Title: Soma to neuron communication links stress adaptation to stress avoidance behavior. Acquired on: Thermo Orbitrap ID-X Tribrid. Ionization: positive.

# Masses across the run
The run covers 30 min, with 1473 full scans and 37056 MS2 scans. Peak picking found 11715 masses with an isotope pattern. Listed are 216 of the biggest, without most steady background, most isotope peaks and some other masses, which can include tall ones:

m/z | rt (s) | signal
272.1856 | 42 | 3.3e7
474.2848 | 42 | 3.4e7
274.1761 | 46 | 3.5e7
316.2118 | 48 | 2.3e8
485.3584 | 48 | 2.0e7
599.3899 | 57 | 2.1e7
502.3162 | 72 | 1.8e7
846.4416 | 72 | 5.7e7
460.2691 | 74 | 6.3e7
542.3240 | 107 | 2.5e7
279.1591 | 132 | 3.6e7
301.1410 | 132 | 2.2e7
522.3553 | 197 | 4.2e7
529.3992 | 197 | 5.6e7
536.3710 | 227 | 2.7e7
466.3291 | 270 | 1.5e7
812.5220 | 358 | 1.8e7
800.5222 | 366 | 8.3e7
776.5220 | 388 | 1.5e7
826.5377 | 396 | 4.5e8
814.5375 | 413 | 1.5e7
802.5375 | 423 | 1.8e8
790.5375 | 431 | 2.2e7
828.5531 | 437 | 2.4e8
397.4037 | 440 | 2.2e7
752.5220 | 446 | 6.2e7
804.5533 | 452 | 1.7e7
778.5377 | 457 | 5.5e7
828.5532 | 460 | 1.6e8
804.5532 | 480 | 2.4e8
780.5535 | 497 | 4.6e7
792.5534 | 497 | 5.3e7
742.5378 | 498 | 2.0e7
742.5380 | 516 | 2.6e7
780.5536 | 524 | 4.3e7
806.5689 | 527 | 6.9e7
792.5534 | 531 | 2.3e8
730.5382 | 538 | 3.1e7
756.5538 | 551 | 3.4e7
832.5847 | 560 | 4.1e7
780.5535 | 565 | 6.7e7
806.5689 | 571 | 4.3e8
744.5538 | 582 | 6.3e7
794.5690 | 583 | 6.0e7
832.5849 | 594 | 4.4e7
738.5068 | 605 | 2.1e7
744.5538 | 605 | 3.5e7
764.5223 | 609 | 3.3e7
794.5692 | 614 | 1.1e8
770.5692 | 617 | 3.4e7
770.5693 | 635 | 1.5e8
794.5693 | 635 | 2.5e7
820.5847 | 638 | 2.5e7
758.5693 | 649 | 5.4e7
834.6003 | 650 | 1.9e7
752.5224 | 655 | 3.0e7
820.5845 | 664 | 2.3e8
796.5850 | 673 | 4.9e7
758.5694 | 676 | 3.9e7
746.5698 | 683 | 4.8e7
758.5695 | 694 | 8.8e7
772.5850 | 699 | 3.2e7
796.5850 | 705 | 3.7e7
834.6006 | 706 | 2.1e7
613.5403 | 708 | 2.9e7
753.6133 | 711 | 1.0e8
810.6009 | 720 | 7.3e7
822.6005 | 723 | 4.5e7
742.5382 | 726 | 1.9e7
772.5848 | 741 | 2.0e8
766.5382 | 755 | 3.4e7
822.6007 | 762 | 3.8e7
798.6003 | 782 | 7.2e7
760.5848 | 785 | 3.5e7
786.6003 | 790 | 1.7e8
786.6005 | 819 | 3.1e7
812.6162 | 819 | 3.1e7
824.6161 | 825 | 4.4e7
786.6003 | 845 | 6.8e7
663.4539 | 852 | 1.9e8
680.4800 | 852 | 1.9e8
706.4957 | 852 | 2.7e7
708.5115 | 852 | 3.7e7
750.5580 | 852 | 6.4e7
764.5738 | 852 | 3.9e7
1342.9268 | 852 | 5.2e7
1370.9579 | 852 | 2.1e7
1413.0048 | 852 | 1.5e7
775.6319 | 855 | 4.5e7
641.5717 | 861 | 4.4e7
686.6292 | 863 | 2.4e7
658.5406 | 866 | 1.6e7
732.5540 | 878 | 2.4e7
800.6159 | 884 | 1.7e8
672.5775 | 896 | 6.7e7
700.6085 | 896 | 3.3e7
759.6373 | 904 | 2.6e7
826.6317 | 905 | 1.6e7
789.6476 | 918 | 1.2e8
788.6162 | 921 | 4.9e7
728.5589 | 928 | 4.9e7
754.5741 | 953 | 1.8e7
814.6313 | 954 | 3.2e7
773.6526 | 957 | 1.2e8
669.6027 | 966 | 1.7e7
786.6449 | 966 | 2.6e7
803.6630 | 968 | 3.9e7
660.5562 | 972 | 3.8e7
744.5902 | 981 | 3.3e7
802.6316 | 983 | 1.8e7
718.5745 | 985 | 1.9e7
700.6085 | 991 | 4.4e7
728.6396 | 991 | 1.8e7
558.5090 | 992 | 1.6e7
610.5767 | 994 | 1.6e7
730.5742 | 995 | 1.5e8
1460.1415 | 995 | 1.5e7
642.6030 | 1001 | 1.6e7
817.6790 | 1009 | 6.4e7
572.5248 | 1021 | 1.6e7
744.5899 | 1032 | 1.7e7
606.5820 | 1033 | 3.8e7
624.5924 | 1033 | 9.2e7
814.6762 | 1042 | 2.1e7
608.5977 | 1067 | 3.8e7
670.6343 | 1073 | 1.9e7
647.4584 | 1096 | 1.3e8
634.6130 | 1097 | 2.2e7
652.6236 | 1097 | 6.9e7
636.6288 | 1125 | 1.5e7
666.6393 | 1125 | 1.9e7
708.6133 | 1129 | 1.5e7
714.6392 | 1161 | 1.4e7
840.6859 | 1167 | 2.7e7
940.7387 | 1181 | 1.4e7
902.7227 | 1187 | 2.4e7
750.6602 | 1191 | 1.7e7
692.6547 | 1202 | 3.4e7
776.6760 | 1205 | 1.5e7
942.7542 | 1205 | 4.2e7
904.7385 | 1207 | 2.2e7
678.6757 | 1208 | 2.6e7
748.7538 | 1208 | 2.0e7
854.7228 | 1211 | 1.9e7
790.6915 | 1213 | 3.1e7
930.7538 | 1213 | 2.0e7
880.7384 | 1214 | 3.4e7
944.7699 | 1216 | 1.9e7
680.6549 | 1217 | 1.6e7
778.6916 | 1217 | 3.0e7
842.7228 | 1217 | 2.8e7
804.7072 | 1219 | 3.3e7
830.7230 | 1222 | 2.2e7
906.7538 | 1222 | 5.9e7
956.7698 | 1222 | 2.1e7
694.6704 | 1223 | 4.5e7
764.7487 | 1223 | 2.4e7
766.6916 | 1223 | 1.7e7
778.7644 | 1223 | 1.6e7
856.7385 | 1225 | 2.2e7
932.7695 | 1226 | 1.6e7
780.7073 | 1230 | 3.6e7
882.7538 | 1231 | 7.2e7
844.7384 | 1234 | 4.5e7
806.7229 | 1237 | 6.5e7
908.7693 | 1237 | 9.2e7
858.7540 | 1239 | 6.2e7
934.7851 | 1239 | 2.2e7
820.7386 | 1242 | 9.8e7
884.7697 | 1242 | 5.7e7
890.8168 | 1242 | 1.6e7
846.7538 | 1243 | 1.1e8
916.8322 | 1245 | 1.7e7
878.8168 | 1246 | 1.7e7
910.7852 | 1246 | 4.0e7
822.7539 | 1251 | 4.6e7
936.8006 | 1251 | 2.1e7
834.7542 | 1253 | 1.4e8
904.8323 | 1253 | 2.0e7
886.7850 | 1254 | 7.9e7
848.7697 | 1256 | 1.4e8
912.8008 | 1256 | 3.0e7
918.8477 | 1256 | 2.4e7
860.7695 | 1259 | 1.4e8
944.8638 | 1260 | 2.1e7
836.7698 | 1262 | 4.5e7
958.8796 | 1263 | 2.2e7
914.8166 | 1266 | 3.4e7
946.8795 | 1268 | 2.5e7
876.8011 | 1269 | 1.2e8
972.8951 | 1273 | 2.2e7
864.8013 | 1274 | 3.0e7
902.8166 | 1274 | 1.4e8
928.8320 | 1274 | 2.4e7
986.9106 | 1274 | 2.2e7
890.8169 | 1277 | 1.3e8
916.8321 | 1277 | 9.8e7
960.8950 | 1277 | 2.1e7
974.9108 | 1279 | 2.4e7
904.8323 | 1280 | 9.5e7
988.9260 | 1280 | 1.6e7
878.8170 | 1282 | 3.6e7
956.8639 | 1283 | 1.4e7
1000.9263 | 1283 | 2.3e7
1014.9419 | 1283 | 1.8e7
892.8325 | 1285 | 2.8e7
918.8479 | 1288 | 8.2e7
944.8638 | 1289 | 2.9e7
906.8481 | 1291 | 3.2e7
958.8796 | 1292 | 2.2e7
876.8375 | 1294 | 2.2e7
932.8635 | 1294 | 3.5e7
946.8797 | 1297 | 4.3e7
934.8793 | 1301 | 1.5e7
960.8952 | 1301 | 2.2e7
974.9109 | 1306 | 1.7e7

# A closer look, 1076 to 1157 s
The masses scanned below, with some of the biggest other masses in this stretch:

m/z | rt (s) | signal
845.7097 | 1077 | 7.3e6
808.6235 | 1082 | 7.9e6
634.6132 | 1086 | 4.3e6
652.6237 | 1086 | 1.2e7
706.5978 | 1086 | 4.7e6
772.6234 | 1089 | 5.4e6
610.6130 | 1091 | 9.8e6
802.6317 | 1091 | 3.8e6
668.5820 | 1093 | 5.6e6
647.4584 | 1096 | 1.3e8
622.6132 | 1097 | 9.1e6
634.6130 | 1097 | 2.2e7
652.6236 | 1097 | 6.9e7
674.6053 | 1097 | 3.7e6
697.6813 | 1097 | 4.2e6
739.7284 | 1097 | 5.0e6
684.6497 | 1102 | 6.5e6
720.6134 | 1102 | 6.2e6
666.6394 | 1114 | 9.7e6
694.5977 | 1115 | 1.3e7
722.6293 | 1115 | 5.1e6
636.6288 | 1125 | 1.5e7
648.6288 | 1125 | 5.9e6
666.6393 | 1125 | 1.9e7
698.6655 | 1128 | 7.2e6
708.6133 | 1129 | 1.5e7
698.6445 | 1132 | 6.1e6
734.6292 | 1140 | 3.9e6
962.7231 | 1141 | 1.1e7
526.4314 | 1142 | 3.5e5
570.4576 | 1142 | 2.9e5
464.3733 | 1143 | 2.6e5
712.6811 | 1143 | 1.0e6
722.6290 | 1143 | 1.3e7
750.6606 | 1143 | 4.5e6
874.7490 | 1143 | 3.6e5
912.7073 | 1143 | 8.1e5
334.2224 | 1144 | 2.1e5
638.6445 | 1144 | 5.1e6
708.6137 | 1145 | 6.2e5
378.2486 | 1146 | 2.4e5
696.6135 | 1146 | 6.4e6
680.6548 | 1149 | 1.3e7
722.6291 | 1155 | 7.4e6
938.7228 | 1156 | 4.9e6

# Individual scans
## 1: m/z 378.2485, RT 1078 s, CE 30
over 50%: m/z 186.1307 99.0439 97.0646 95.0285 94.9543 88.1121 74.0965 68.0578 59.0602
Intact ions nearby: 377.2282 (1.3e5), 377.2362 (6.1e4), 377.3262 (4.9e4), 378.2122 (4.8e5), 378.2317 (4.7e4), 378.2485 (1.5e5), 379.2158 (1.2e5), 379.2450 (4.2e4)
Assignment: Ion formula probably C18H36NO7+. This scan alone may not settle the call. Some main peaks are unassigned, so the spectrum may be mixed. The spectrum may be mixed.

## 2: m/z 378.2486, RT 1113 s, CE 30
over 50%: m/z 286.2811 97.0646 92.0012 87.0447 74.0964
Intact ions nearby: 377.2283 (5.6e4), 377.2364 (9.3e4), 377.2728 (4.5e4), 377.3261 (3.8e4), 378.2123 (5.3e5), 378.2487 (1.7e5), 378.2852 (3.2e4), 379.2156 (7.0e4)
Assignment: Ion formula probably C18H36NO7+. (p = 0.64) The spectrum may be mixed.

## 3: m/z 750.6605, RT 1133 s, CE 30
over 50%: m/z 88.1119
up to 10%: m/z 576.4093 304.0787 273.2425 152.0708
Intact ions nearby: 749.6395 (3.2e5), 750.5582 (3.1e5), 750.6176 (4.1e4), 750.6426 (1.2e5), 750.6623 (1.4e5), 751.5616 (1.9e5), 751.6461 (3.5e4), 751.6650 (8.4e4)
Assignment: Ion formula probably C46H88NO6+. This scan alone may not settle the call. (p = 0.75) The spectrum may be mixed.

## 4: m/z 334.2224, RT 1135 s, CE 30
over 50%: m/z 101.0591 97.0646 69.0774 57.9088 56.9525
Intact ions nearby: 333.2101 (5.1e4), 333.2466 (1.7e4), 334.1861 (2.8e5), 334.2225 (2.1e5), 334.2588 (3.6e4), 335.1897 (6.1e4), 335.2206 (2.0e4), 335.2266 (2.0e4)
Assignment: The ion is C16H32NO6+. This scan alone may not settle the call. Some main peaks are unassigned, so the spectrum may be mixed. The spectrum may be mixed.

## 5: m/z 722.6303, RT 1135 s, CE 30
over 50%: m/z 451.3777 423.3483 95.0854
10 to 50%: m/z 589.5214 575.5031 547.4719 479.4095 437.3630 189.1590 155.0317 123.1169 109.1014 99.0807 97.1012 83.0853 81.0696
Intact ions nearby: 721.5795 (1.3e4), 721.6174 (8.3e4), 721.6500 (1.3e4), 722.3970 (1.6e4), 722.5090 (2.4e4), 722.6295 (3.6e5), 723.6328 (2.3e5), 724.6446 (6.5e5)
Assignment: The ion is C44H84NO6+. (p = 1.00) Likely class: Glycerolipids.

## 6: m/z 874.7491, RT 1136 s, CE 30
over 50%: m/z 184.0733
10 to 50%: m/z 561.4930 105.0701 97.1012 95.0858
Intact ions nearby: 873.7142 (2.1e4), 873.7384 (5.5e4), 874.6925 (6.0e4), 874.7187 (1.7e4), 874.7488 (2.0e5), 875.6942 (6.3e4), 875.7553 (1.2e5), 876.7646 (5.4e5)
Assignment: By mass alone: 105.0701 C8H9+, 97.1012 C7H13+, 95.0858 C7H11+. Formula: undetermined. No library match.

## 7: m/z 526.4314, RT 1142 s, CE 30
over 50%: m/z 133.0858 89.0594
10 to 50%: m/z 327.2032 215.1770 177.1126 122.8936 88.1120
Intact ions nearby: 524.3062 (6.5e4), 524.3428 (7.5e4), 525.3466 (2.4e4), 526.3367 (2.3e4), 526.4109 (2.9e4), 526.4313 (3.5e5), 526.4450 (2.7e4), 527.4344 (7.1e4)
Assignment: The ion is C27H60NO8+. (p = 0.99) Likely class: Organooxygen compounds.

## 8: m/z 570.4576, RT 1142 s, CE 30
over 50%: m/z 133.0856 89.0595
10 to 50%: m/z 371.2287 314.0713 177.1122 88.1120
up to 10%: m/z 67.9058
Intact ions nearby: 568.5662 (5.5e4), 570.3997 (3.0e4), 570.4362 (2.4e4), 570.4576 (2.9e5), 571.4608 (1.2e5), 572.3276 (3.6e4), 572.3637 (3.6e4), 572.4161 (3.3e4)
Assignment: The ion is C29H64NO9+. (p = 0.97) Likely class: Organooxygen compounds.

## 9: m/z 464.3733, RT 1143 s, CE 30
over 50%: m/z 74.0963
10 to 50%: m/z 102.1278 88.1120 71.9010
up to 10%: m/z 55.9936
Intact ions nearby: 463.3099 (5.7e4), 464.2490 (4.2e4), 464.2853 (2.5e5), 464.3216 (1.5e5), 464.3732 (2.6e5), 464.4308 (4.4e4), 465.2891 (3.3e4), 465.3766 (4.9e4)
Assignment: The ion is C28H50NO4+. (p = 0.98)

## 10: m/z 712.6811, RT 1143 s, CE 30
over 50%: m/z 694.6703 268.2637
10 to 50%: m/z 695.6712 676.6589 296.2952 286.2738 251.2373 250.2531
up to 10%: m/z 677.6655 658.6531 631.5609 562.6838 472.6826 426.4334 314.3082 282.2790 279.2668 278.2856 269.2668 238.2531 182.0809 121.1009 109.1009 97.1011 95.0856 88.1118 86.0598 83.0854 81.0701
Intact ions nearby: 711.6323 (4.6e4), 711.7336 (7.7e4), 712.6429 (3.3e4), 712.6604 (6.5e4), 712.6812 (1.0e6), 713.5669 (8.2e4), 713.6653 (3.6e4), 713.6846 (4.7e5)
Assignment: C44H90NO5+; most likely C44H89NO5 as [M+H]+. No structure assigned. (p = 0.98) Likely class: Sphingolipids.

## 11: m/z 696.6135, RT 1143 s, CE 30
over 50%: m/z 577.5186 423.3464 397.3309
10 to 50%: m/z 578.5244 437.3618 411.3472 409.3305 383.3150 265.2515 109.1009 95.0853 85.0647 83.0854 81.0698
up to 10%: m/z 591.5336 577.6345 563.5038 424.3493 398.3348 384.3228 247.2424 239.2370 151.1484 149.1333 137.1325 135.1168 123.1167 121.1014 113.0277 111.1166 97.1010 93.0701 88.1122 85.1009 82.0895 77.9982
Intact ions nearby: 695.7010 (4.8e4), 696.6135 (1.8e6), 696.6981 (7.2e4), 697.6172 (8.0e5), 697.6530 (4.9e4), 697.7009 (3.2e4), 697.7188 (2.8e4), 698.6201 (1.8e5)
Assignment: Lipid: TG 39:1 (C42H78O6, [M+NH4]+). Only the total of carbons and double bonds is known.

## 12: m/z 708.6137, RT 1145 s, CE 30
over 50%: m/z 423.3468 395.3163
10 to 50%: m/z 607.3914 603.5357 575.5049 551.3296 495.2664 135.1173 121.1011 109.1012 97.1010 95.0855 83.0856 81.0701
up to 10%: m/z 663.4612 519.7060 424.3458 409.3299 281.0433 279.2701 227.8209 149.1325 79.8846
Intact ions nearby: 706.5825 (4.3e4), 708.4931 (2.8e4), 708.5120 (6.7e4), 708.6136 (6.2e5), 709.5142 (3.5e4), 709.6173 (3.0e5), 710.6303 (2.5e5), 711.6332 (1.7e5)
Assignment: The ion is C43H82NO6+. (p = 0.99) Likely class: Glycerolipids.

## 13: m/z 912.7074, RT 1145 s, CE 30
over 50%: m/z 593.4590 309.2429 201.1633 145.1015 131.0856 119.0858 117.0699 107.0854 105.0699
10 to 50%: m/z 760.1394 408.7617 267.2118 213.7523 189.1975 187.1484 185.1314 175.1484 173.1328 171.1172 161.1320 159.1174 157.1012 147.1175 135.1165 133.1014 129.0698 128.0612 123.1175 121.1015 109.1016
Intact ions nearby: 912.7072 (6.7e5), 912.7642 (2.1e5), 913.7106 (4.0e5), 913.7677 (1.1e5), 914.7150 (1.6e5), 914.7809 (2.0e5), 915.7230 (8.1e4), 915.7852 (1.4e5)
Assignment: The ion is C59H94NO6+. (p = 1.00) Likely class: Glycerolipids.

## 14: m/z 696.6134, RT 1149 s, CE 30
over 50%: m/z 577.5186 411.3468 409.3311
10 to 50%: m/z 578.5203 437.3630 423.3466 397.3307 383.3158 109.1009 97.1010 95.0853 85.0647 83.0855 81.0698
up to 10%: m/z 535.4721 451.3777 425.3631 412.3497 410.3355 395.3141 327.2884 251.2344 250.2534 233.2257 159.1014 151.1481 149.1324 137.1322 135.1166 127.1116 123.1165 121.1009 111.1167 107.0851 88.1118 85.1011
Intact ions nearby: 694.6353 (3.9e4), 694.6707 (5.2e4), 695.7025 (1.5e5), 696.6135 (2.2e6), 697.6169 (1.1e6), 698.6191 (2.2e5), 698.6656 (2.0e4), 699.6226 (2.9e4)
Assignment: triacylglycerol; TG 39:1; C42H78O6; [M+NH4]+.

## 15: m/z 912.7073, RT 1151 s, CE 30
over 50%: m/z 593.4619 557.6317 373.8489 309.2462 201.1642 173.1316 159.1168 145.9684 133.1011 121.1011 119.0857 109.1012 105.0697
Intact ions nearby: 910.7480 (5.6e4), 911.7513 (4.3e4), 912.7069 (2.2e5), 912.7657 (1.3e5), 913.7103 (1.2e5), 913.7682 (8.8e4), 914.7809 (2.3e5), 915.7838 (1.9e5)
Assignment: C59H94NO6+; most likely C59H90O6 as [M+NH4]+. No structure assigned. (p = 1.00) Likely class: Glycerolipids.

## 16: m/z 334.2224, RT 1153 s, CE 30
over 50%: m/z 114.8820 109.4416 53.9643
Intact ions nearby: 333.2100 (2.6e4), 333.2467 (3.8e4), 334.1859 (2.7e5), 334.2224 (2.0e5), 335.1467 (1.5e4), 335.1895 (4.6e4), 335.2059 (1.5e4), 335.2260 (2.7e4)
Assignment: Ion formula probably C16H32NO6+. This scan alone may not settle the call. Some main peaks are unassigned, so the spectrum may be mixed. The spectrum may be mixed.

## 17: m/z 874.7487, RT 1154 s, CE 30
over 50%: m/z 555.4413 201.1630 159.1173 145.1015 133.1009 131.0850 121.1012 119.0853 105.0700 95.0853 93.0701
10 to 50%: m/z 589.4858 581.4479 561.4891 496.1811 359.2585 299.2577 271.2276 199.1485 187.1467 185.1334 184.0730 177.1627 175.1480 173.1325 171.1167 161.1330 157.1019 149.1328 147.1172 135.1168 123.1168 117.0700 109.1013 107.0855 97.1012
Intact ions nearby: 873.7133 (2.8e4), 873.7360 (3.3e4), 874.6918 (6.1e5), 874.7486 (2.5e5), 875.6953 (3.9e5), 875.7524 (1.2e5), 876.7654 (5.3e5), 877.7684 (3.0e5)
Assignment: By mass alone: 133.1009 C10H13+, 131.0850 C10H11+, 121.1012 C9H13+, 119.0853 C9H11+, 95.0853 C7H11+. Formula: undetermined. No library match. The spectrum may be mixed.

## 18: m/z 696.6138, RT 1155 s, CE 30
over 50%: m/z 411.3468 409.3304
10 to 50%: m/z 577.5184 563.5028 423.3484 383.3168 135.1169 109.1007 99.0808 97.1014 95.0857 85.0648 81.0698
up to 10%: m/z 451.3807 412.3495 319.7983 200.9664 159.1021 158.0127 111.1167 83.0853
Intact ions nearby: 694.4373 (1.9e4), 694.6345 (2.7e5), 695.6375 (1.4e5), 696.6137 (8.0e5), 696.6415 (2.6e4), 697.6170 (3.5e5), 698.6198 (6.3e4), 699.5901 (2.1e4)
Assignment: triacylglycerol; TG 39:1; C42H78O6; [M+NH4]+. Sum composition; the individual chains are not resolved.

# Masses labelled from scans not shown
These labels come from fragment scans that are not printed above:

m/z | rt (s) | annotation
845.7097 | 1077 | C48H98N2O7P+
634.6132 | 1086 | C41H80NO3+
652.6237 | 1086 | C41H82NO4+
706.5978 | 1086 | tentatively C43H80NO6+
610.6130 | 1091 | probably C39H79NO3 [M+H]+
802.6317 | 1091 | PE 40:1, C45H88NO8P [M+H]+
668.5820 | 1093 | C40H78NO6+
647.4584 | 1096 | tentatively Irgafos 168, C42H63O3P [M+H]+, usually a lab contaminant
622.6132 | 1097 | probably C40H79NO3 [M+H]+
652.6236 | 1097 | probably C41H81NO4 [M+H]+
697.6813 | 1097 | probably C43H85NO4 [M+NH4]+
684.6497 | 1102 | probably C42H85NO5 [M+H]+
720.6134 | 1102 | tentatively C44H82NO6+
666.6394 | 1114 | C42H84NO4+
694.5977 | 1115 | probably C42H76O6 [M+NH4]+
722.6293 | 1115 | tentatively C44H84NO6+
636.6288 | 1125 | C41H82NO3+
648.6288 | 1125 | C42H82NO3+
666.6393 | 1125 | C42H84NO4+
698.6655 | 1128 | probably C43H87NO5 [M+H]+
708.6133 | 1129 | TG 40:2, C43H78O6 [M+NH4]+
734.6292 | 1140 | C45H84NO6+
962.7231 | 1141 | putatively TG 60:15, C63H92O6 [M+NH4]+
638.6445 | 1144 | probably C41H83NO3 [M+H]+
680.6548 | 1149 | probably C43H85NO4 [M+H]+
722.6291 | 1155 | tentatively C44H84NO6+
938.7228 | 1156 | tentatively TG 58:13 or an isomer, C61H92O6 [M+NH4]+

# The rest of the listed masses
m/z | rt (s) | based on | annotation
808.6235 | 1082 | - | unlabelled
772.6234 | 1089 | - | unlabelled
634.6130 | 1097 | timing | probably [M+H-H2O]+ of the molecule that gives 652.6236 (C41H81NO4)
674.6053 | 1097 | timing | probably [M+Na]+ of the molecule that gives 652.6236 (C41H81NO4)
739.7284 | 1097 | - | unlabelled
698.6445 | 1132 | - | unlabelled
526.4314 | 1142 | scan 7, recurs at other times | C27H60NO8+ (perhaps background, or a peak's tail)
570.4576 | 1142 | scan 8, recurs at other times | C29H64NO9+ (perhaps background, or a peak's tail)
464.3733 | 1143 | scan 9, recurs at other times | C28H50NO4+ (perhaps background, or a peak's tail)
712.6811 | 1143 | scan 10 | probably C44H89NO5 [M+H]+
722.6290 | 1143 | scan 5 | C44H84NO6+
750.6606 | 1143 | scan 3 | tentatively C46H88NO6+ (the spectrum may be mixed)
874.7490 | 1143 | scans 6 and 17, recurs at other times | unlabelled (perhaps background, or a peak's tail)
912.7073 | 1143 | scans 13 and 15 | probably C59H90O6 [M+NH4]+
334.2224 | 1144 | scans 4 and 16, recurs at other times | probably C16H32NO6+ (the spectrum may be mixed) (perhaps background, or a peak's tail)
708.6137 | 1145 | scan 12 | C43H82NO6+
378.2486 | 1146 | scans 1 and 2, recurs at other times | tentatively C18H36NO7+ (the spectrum may be mixed) (perhaps background, or a peak's tail)
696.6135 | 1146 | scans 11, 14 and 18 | TG 39:1, C42H78O6 [M+NH4]+

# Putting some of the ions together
- At 1097 s, 3 masses probably come from one molecule, C41H81NO4: 652.6236 [M+H]+, 674.6053 [M+Na]+ and 634.6130 [M+H-H2O]+.